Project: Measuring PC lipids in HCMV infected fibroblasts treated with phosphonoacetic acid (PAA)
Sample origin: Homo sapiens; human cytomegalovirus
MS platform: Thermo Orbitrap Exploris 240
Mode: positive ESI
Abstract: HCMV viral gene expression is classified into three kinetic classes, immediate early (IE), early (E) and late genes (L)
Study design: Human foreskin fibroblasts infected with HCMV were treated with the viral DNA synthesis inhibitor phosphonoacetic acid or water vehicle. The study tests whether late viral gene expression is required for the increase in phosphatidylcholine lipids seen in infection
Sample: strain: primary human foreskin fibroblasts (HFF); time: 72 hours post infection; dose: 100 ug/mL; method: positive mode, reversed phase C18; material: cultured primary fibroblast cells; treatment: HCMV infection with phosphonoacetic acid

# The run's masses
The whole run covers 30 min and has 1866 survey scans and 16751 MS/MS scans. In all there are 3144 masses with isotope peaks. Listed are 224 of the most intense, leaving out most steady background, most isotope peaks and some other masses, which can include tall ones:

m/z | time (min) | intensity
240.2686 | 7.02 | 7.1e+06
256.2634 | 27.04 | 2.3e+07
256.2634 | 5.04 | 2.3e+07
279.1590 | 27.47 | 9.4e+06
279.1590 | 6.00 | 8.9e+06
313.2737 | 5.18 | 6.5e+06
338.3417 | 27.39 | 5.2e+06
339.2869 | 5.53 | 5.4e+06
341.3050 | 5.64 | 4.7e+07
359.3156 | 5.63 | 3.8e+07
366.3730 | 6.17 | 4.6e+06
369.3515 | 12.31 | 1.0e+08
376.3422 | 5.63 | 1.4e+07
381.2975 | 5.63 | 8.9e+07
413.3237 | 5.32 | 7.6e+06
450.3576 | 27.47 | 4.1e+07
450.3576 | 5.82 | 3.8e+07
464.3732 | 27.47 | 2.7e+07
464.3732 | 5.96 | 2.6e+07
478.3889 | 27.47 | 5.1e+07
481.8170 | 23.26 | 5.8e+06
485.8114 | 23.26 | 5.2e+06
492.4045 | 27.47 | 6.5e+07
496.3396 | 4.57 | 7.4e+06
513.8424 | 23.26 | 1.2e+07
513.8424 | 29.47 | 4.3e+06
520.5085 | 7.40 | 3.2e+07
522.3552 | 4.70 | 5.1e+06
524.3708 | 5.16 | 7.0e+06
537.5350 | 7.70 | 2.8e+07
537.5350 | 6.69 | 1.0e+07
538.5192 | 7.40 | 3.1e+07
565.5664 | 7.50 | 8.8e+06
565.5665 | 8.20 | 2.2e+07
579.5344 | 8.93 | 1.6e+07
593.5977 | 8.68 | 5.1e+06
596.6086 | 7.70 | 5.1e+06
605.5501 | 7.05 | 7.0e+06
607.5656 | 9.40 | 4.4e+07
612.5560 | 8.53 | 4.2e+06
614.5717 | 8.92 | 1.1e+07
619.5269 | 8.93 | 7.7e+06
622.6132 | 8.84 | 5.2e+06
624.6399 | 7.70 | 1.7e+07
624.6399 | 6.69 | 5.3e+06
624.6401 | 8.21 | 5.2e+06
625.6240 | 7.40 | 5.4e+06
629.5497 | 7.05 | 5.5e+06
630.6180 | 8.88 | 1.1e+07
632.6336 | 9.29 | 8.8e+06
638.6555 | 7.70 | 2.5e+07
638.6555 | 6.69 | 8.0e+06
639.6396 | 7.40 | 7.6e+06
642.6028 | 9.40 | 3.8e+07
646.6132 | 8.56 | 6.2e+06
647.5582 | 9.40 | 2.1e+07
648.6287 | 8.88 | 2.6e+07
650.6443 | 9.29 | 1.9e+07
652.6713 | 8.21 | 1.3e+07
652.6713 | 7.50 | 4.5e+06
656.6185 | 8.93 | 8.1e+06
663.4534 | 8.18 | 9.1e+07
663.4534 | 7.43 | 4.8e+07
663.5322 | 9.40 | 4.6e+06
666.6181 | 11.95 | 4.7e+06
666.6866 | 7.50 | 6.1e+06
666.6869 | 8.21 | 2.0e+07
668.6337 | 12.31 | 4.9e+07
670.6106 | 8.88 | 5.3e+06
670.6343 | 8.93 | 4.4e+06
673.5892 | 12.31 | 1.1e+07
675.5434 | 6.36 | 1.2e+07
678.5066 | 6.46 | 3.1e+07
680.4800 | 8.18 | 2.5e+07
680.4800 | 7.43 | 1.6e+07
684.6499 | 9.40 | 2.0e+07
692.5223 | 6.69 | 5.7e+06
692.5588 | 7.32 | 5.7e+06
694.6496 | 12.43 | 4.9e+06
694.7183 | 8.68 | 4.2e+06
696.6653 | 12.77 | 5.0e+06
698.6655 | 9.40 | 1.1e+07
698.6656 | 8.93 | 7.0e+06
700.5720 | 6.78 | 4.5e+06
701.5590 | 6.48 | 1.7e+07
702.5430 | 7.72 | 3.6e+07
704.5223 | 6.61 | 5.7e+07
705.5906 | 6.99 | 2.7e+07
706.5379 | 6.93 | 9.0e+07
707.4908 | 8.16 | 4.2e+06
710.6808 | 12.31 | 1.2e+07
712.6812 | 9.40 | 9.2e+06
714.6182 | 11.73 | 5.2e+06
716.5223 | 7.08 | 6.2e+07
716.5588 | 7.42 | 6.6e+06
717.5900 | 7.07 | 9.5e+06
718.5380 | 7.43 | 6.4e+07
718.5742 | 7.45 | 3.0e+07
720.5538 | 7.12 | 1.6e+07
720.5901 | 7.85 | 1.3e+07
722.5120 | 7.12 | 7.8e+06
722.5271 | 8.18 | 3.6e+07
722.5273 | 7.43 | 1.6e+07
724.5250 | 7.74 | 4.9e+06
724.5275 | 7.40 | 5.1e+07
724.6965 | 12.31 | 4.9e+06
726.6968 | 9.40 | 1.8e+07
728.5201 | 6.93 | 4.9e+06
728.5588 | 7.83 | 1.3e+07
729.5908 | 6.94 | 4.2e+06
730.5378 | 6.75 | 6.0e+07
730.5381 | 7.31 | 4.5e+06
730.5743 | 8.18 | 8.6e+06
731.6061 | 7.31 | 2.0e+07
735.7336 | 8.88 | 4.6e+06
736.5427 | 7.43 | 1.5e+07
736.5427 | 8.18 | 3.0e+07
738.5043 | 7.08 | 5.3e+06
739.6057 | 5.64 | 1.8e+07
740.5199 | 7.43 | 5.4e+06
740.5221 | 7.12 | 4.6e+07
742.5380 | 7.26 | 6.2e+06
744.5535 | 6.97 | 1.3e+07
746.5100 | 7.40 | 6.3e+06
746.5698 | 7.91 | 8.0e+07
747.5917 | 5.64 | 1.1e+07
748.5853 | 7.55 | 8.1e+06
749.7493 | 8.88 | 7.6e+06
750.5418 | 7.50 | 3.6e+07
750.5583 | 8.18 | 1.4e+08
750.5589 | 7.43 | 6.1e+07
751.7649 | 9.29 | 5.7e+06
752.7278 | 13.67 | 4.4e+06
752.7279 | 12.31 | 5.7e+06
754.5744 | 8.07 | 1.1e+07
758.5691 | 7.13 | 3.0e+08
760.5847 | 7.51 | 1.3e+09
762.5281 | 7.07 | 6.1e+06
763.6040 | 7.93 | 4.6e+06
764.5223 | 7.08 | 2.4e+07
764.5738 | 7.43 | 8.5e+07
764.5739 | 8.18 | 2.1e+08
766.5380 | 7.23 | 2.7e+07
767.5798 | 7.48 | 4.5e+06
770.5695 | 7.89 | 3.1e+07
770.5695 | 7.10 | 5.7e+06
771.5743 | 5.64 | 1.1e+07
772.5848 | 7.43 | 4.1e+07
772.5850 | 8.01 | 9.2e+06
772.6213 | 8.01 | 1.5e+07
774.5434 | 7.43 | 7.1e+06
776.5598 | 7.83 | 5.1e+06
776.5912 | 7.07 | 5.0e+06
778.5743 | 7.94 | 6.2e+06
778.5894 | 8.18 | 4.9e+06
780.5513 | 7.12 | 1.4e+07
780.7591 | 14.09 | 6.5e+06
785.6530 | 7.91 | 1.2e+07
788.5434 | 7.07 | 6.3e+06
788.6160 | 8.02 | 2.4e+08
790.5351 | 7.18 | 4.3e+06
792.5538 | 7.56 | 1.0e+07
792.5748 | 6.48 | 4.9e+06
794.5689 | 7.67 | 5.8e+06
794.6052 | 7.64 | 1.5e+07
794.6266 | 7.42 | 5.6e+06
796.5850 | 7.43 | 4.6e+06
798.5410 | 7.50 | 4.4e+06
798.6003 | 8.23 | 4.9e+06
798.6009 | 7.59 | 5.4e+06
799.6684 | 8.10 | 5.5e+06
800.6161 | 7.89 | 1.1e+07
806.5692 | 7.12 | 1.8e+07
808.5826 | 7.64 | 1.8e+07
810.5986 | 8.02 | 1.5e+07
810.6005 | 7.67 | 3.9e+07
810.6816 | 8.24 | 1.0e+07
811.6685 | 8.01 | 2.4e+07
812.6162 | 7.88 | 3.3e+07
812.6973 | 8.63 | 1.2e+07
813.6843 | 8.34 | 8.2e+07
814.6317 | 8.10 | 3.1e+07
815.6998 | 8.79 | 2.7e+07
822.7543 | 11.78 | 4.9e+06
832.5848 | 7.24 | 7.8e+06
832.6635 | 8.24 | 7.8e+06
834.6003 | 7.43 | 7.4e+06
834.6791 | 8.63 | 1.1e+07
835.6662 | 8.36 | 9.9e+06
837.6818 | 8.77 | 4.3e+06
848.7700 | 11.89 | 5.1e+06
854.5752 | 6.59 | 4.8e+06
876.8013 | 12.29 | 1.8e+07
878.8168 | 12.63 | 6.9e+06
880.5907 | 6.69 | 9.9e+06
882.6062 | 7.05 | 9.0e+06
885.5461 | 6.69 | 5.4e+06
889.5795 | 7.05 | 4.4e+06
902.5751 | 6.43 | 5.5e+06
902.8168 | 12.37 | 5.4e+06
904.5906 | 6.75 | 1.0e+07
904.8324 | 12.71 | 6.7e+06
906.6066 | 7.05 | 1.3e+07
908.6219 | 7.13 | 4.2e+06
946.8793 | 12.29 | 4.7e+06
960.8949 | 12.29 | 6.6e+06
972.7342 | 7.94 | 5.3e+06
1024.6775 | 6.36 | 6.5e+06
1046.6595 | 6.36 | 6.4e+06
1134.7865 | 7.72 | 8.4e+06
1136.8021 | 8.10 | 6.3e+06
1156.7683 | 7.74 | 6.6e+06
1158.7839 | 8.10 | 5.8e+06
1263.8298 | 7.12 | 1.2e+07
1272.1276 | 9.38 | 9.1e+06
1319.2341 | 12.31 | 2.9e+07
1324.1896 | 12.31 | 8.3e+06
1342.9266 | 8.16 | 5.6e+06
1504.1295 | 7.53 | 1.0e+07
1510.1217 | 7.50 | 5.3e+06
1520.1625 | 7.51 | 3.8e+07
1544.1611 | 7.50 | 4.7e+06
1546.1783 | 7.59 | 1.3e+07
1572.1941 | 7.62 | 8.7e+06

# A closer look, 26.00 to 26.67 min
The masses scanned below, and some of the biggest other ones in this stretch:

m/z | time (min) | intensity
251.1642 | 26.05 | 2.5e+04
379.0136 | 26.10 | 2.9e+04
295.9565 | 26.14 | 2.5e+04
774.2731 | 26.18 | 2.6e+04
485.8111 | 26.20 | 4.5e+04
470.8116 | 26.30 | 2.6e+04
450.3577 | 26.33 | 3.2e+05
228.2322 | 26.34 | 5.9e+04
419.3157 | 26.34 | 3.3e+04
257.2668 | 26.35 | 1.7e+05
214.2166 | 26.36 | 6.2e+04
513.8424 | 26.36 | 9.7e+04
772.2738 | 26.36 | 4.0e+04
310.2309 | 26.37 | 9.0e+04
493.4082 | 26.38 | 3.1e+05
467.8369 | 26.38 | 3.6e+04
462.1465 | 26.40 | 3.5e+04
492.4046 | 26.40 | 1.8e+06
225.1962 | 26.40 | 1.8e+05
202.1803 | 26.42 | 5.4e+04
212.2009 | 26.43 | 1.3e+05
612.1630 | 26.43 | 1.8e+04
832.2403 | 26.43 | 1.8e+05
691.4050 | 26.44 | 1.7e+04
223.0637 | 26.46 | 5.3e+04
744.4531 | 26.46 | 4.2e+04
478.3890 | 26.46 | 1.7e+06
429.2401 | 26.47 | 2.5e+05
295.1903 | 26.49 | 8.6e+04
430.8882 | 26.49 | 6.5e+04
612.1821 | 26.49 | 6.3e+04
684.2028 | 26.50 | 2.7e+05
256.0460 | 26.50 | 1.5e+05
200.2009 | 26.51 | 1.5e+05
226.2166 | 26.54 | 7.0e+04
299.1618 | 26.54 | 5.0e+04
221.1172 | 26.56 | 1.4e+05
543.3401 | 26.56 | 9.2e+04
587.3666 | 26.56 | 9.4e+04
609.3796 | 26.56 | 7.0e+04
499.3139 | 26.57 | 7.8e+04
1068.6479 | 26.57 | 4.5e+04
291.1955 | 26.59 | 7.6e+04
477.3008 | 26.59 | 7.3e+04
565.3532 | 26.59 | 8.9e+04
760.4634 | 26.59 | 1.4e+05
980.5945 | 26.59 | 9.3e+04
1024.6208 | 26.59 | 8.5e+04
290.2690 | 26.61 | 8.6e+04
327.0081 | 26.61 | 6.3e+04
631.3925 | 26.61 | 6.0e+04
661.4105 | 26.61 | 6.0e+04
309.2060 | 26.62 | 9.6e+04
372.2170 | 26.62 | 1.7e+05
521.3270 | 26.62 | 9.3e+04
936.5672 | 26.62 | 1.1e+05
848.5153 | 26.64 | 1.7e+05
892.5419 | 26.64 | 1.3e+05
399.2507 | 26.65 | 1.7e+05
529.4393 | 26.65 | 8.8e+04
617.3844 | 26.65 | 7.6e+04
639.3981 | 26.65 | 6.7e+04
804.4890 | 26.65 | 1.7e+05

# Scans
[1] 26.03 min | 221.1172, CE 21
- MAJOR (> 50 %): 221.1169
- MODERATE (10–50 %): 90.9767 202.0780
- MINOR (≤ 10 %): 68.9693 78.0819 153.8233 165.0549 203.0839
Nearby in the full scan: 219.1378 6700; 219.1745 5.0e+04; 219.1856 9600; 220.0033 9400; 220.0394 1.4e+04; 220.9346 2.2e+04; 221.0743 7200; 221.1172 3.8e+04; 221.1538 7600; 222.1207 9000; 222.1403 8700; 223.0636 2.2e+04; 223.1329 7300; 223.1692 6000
Best ion formula, uncertain: C13H17O3+. Possibly formed in the source.

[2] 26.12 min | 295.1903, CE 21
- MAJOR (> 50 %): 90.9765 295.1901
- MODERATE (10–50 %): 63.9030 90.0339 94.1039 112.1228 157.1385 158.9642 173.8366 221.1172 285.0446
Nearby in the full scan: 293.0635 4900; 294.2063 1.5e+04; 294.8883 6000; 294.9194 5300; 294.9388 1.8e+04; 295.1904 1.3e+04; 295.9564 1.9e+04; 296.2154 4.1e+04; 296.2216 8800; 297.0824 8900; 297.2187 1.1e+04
Best ion formula, uncertain: C17H27O4+. Another ion of the same compound would help confirm this. Much of the strong signal is not assigned to this ion. The spectrum may be mixed.

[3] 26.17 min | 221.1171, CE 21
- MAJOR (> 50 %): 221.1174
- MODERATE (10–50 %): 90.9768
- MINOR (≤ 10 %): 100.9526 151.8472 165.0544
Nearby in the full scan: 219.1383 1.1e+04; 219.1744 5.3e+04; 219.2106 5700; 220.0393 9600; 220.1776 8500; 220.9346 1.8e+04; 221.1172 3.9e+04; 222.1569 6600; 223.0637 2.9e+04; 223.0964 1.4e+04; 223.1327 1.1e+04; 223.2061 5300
Best ion formula, uncertain: C13H17O3+. Possibly formed in the source.

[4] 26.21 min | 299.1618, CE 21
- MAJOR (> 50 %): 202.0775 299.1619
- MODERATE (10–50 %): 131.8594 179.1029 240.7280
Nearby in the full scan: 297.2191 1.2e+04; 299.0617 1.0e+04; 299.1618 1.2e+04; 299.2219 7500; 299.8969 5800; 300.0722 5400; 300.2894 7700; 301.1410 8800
Best ion formula, uncertain: C17H24NaO3+. Another ion of the same compound would help confirm this. Much of the strong signal is not assigned to this ion. The spectrum may be mixed.

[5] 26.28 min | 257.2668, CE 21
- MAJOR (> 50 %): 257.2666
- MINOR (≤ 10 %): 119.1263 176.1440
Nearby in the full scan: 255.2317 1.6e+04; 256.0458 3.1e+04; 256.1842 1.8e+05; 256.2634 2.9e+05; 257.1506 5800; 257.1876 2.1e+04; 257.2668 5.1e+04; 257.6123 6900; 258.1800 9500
Best ion formula, uncertain: C16H34NO+. What was isolated is the M+1 isotope of that ion.

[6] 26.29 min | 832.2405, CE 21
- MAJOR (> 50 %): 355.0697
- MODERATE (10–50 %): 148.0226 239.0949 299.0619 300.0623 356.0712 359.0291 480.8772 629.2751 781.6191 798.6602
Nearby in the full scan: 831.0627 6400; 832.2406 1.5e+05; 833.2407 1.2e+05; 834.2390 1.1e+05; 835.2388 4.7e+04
Reads as siloxane background ion. (p = 0.95)

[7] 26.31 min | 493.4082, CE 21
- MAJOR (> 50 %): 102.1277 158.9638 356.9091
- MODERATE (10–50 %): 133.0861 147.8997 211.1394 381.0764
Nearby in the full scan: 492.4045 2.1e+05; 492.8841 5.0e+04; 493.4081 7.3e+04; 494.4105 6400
Best ion formula, uncertain: C30H54NO4+. What was isolated is the M+1 isotope of that ion.

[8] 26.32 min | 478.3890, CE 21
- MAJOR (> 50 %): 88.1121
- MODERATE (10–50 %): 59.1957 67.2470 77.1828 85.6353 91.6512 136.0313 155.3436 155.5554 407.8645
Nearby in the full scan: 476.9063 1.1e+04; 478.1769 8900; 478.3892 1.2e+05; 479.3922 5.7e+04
Best ion formula, uncertain: C29H52NO4+. Much of the strong signal is not assigned to this ion.

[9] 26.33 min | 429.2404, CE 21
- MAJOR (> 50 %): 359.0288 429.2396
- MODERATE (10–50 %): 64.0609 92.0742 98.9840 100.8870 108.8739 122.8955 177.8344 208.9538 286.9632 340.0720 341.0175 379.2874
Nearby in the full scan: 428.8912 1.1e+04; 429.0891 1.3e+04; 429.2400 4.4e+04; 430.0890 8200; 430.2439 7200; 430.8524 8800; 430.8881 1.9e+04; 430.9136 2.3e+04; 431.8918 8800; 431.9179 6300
Reads as siloxane background ion. This scan alone may not settle the call. (p = 0.93)

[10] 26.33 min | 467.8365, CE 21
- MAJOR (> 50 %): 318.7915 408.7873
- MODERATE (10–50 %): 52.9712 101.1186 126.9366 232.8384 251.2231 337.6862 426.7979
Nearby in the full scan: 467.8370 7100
Reads as inorganic or metal-containing ion. (p = 0.65)

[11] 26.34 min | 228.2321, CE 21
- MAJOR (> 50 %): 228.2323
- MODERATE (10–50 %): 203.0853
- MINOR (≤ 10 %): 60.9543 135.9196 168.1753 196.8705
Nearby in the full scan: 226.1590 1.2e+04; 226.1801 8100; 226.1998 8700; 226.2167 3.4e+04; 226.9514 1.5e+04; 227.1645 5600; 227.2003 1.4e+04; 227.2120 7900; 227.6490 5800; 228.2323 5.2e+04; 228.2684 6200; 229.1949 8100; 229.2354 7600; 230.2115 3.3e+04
Best ion formula, uncertain: C14H30NO+. This scan alone may not settle the call.

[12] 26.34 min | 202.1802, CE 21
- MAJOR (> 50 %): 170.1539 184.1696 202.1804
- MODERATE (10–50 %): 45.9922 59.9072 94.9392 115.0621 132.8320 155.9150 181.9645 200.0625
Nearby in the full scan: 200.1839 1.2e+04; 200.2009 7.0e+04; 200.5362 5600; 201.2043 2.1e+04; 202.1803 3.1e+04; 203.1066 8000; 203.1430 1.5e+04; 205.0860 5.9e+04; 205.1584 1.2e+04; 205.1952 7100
Likely formula C11H23NO2 ([M+H]+, ion C11H24NO2+). (p = 0.85).
Fragment ions: 170.1539 C10H20NO+ (loss of CH4O); 184.1696 C11H22NO+ (loss of H2O); 202.1804 C11H24NO2+ (precursor)
Ranked candidates for C11H23NO2 [M+H]+: 11-aminoundecanoicacid, NCCCCCCCCCCC(=O)O: 14%; other: 86%

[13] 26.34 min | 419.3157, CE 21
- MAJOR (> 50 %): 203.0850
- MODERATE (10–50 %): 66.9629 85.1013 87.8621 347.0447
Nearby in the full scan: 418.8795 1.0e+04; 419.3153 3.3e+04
Best ion formula, uncertain: C26H43O4+.

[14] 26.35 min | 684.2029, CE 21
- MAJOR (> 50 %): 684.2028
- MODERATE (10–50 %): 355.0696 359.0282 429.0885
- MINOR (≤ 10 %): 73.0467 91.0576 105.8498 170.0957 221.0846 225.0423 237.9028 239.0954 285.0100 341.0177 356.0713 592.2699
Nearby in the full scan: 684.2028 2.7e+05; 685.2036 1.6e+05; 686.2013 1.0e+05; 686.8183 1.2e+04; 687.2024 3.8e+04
Reads as siloxane background ion. (p = 0.95)

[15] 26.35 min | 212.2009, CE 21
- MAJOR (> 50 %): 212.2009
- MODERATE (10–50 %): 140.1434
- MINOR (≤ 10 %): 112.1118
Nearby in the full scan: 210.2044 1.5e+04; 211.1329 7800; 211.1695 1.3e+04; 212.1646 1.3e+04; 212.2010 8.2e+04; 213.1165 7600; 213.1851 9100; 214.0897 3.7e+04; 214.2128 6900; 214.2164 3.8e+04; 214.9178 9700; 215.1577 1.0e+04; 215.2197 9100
The ion is C13H26NO+. This scan alone may not settle the call. (p = 0.96).
Fragment ions: 112.1118 C7H14N+ (loss of C6H12O); 140.1434 C9H18N+ (loss of C4H8O); 212.2009 C13H26NO+ (precursor)

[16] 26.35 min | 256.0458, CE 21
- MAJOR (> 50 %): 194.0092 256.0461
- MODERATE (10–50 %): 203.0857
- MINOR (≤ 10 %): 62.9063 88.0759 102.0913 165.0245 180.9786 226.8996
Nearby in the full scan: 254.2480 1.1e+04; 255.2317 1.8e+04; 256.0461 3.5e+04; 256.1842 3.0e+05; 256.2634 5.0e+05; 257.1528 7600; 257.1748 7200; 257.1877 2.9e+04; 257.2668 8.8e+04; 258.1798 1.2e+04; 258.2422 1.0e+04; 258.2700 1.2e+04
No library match. No formula scored well. The spectrum may be mixed.

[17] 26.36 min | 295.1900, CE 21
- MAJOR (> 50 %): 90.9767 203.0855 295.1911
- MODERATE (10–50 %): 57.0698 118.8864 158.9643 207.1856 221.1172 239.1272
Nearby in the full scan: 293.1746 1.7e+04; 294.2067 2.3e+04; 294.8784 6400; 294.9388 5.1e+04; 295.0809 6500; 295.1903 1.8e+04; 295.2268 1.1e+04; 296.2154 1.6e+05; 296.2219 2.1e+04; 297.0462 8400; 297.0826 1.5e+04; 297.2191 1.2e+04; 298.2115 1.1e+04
Best ion formula, uncertain: C17H27O4+. This scan alone may not settle the call. Much of the strong signal is not assigned to this ion. The spectrum may be mixed.

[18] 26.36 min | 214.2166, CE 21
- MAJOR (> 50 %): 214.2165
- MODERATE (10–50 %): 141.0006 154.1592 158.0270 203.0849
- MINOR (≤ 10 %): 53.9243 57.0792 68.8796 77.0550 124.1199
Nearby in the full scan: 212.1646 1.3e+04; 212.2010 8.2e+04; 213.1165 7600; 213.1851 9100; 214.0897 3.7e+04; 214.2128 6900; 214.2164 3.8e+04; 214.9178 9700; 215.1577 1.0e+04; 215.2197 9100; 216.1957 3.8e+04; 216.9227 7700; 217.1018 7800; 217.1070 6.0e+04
The ion is C13H28NO+. This scan alone may not settle the call. The spectrum may be mixed.

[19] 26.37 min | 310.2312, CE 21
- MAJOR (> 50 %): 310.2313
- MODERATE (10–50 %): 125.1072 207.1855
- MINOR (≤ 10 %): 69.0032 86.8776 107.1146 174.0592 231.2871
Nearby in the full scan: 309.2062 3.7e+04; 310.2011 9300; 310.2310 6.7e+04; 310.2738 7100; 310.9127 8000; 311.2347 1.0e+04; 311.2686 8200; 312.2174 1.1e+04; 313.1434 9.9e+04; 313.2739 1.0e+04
Tentatively N,N'-dicyclohexylthiomorpholine-4-carboximidamide, C1CCC(N=C(NC2CCCCC2)N2CCSCC2)CC1 (C17H31N3S, [M+H]+). This scan alone may not settle the call. (p = 0.52).
Fragment ions: 125.1072 C7H13N2+ (loss of C10H19NS); 207.1855 C13H23N2+ (loss of C4H9NS); 310.2313 C17H32N3S+ (precursor)
Ranked candidates for C17H31N3S [M+H]+: N,N'-dicyclohexylthiomorpholine-4-carboximidamide, C1CCC(N=C(NC2CCCCC2)N2CCSCC2)CC1: 52%; other: 48%

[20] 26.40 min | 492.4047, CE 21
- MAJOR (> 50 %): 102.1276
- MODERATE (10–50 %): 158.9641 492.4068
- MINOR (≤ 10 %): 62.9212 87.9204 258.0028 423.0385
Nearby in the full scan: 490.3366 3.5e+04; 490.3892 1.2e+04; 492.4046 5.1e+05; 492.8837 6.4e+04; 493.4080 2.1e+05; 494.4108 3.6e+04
Tentatively CCCCCCNC(=O)CCC(C)C1CCC2C3C(O)CC4CC(O)CCC4(C)C3CC(O)C12C or a related isomer (C30H53NO4, [M+H]+). This scan alone may not settle the call. (p = 0.67).
Fragment ions: 102.1276 C6H16N+; 492.4068 C30H54NO4+ (precursor)
Ranked candidates for C30H53NO4 [M+H]+: CCCCCCNC(=O)CCC(C)C1CCC2C3C(O)CC4CC(O)CCC4(C)C3CC(O)C12C: 36%; CCCCCCNC(=O)CCC(C)C1CCC2C3C(O)C(O)C4CC(O)CCC4(C)C3CCC12C (in silico): 5%; other: 59%

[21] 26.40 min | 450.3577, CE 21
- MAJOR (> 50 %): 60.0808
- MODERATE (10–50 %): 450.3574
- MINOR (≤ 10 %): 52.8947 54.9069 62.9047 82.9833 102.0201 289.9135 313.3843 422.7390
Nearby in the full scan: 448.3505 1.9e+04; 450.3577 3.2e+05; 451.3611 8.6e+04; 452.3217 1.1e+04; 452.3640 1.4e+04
The ion is C27H48NO4+. This scan alone may not settle the call. (p = 0.95).
Fragment ions: 60.0808 C3H10N+; 450.3574 C27H48NO4+ (precursor)

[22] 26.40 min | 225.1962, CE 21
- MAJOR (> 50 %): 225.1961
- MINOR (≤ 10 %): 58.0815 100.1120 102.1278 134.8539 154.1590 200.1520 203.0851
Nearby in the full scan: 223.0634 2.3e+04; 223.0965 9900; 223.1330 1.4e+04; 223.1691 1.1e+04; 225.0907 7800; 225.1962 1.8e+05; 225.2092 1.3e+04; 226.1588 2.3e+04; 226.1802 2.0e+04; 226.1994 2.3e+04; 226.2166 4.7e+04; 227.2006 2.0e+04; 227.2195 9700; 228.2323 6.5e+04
Best ion formula, uncertain: C13H25N2O+. (p = 0.72).
Fragment ions: 100.1120 C6H14N+ (loss of C7H11NO); 102.1278 C6H16N+ (loss of C7H9NO); 154.1590 C10H20N+ (loss of C3H5NO); 225.1961 C13H25N2O+ (precursor)
Ranked candidates for C13H24N2O [M+H]+: Dicyclohexylurea, O=C(NC1CCCCC1)NC1CCCCC1: 20%; other: 80%

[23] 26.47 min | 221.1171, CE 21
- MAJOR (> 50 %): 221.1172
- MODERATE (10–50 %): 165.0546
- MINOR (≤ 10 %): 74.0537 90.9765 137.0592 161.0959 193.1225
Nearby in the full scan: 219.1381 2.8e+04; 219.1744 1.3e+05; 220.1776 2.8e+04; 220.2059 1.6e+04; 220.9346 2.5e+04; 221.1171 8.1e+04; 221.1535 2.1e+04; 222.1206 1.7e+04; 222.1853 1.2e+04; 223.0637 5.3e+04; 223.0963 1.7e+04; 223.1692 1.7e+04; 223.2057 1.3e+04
The ion is C13H17O3+. (p = 0.99).
Fragment ions: 137.0592 C8H9O2+ (loss of C5H8O); 161.0959 C11H13O+ (loss of C2H4O2); 165.0546 C9H9O3+ (loss of C4H8); 193.1225 C12H17O2+ (loss of CO); 221.1172 C13H17O3+ (precursor)

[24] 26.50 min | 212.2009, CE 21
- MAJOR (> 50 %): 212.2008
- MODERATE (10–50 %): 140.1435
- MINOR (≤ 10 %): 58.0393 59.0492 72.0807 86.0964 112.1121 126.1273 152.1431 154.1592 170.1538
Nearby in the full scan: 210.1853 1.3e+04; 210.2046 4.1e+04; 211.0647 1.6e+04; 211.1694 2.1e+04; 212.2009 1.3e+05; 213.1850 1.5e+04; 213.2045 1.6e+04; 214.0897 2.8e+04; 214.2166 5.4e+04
The ion is C13H26NO+. (p = 0.99).
Fragment ions: 59.0492 C3H7O+ (loss of C10H19N); 72.0807 C4H10N+ (loss of C9H16O); 86.0964 C5H12N+ (loss of C8H14O); 112.1121 C7H14N+ (loss of C6H12O); 126.1273 C8H16N+ (loss of C5H10O); 140.1435 C9H18N+ (loss of C4H8O); 152.1431 C10H18N+ (loss of C3H8O); 154.1592 C10H20N+ (loss of C3H6O); 170.1538 C10H20NO+ (loss of C3H6); 212.2008 C13H26NO+ (precursor)

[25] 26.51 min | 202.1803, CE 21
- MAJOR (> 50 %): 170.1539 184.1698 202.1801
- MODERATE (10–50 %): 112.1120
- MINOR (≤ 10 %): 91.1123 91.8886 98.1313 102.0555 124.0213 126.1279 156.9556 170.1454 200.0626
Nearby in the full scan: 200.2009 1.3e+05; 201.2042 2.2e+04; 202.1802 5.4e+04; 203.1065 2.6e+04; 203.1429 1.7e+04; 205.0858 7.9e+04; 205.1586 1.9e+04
Likely formula C11H23NO2 ([M+H]+, ion C11H24NO2+). (p = 0.95).
Fragment ions: 102.0555 C4H8NO2+ (loss of C7H16); 112.1120 C7H14N+ (loss of C4H10O2); 126.1279 C8H16N+ (loss of C3H8O2); 170.1539 C10H20NO+ (loss of CH4O); 184.1698 C11H22NO+ (loss of H2O); 202.1801 C11H24NO2+ (precursor)
Ranked candidates for C11H23NO2 [M+H]+: 11-aminoundecanoicacid, NCCCCCCCCCCC(=O)O: 11%; other: 89%

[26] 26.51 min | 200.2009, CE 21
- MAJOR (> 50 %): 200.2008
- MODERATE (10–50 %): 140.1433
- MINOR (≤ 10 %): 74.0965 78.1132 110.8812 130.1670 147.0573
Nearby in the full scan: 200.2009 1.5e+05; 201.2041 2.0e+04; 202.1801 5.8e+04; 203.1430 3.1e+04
The ion is C12H26NO+. (p = 0.97).
Fragment ions: 140.1433 C9H18N+ (loss of C3H8O); 200.2008 C12H26NO+ (precursor)

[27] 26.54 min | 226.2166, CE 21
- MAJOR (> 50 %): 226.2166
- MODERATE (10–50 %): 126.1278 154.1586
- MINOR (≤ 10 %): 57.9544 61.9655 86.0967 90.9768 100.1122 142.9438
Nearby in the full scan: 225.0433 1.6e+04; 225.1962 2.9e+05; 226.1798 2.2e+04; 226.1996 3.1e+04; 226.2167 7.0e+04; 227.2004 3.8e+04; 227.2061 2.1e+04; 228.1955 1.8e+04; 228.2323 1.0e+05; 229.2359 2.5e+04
The ion is C14H28NO+. (p = 0.99).
Fragment ions: 86.0967 C5H12N+ (loss of C9H16O); 100.1122 C6H14N+ (loss of C8H14O); 126.1278 C8H16N+ (loss of C6H12O); 154.1586 C10H20N+ (loss of C4H8O); 226.2166 C14H28NO+ (precursor)

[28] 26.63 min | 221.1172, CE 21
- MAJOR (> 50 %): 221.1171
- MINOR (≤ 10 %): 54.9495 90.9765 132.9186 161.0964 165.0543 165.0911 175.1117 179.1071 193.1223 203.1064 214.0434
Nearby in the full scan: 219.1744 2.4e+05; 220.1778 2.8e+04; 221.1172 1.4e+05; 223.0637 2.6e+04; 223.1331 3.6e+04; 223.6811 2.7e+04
The ion is C13H17O3+. (p = 0.99).
Fragment ions: 161.0964 C11H13O+ (loss of C2H4O2); 165.0543 C9H9O3+ (loss of C4H8); 165.0911 C10H13O2+ (loss of C3H4O); 175.1117 C12H15O+ (loss of CH2O2); 179.1071 C11H15O2+ (loss of C2H2O); 193.1223 C12H17O2+ (loss of CO); 203.1064 C13H15O2+ (loss of H2O); 221.1171 C13H17O3+ (precursor)

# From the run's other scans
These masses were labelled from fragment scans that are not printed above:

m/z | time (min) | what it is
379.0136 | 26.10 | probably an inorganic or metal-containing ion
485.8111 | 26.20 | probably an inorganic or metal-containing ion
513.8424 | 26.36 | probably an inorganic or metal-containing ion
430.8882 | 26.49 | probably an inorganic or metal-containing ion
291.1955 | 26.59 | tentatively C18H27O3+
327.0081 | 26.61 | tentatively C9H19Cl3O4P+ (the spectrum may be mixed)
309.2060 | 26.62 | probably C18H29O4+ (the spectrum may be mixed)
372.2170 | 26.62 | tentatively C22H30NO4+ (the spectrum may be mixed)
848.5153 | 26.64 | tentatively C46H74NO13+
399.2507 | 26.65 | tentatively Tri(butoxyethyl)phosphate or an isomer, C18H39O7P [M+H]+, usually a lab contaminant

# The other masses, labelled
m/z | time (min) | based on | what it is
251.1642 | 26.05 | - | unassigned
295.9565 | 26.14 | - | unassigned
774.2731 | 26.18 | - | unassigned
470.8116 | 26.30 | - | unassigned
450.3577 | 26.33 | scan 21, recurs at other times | probably C27H48NO4+ (perhaps background, or a peak's tail)
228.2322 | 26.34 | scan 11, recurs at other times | tentatively C14H30NO+ (perhaps background, or a peak's tail)
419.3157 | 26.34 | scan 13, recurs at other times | tentatively C26H43O4+ (perhaps background, or a peak's tail)
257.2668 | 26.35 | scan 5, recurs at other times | perhaps an isotope peak of C16H34NO+ (perhaps background, or a peak's tail)
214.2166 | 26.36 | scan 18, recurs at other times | probably C13H28NO+ (the spectrum may be mixed) (perhaps background, or a peak's tail)
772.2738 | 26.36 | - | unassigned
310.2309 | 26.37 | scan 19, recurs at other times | tentatively N,N'-dicyclohexylthiomorpholine-4-carboximidamide, C17H31N3S [M+H]+ (perhaps background, or a peak's tail)
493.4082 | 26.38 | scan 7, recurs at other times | perhaps an isotope peak of C30H54NO4+ (perhaps background, or a peak's tail)
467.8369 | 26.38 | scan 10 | probably an inorganic or metal-containing ion
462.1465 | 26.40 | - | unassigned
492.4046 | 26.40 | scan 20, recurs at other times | tentatively CCCCCCNC(=O)CCC(C)C1CCC2C3C(O)CC4CC(O)CCC4(C)C3CC(O)C12C or an isomer, C30H53NO4 [M+H]+ (perhaps background, or a peak's tail)
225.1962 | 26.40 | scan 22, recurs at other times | tentatively C13H25N2O+ (perhaps background, or a peak's tail)
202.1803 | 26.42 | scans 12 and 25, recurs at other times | probably C11H23NO2 [M+H]+ (perhaps background, or a peak's tail)
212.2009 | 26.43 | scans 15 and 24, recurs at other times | probably C13H26NO+ (perhaps background, or a peak's tail)
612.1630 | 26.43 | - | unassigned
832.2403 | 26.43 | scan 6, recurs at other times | probably a siloxane background ion (perhaps background, or a peak's tail)
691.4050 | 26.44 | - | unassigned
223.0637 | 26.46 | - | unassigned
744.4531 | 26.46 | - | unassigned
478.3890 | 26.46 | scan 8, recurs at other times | tentatively C29H52NO4+ (the spectrum may be mixed) (perhaps background, or a peak's tail)
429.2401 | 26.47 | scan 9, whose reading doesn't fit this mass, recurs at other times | unassigned (perhaps background, or a peak's tail)
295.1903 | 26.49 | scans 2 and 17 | tentatively C17H27O4+ (the spectrum may be mixed)
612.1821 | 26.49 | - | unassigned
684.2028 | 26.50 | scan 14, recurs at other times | probably a siloxane background ion (perhaps background, or a peak's tail)
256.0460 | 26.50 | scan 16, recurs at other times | unassigned (perhaps background, or a peak's tail)
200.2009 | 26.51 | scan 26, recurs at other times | C12H26NO+ (perhaps background, or a peak's tail)
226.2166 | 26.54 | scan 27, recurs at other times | C14H28NO+ (perhaps background, or a peak's tail)
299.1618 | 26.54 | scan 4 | tentatively C17H24NaO3+ (the spectrum may be mixed)
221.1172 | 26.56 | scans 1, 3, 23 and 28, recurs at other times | tentatively C13H17O3+ (perhaps background, or a peak's tail)
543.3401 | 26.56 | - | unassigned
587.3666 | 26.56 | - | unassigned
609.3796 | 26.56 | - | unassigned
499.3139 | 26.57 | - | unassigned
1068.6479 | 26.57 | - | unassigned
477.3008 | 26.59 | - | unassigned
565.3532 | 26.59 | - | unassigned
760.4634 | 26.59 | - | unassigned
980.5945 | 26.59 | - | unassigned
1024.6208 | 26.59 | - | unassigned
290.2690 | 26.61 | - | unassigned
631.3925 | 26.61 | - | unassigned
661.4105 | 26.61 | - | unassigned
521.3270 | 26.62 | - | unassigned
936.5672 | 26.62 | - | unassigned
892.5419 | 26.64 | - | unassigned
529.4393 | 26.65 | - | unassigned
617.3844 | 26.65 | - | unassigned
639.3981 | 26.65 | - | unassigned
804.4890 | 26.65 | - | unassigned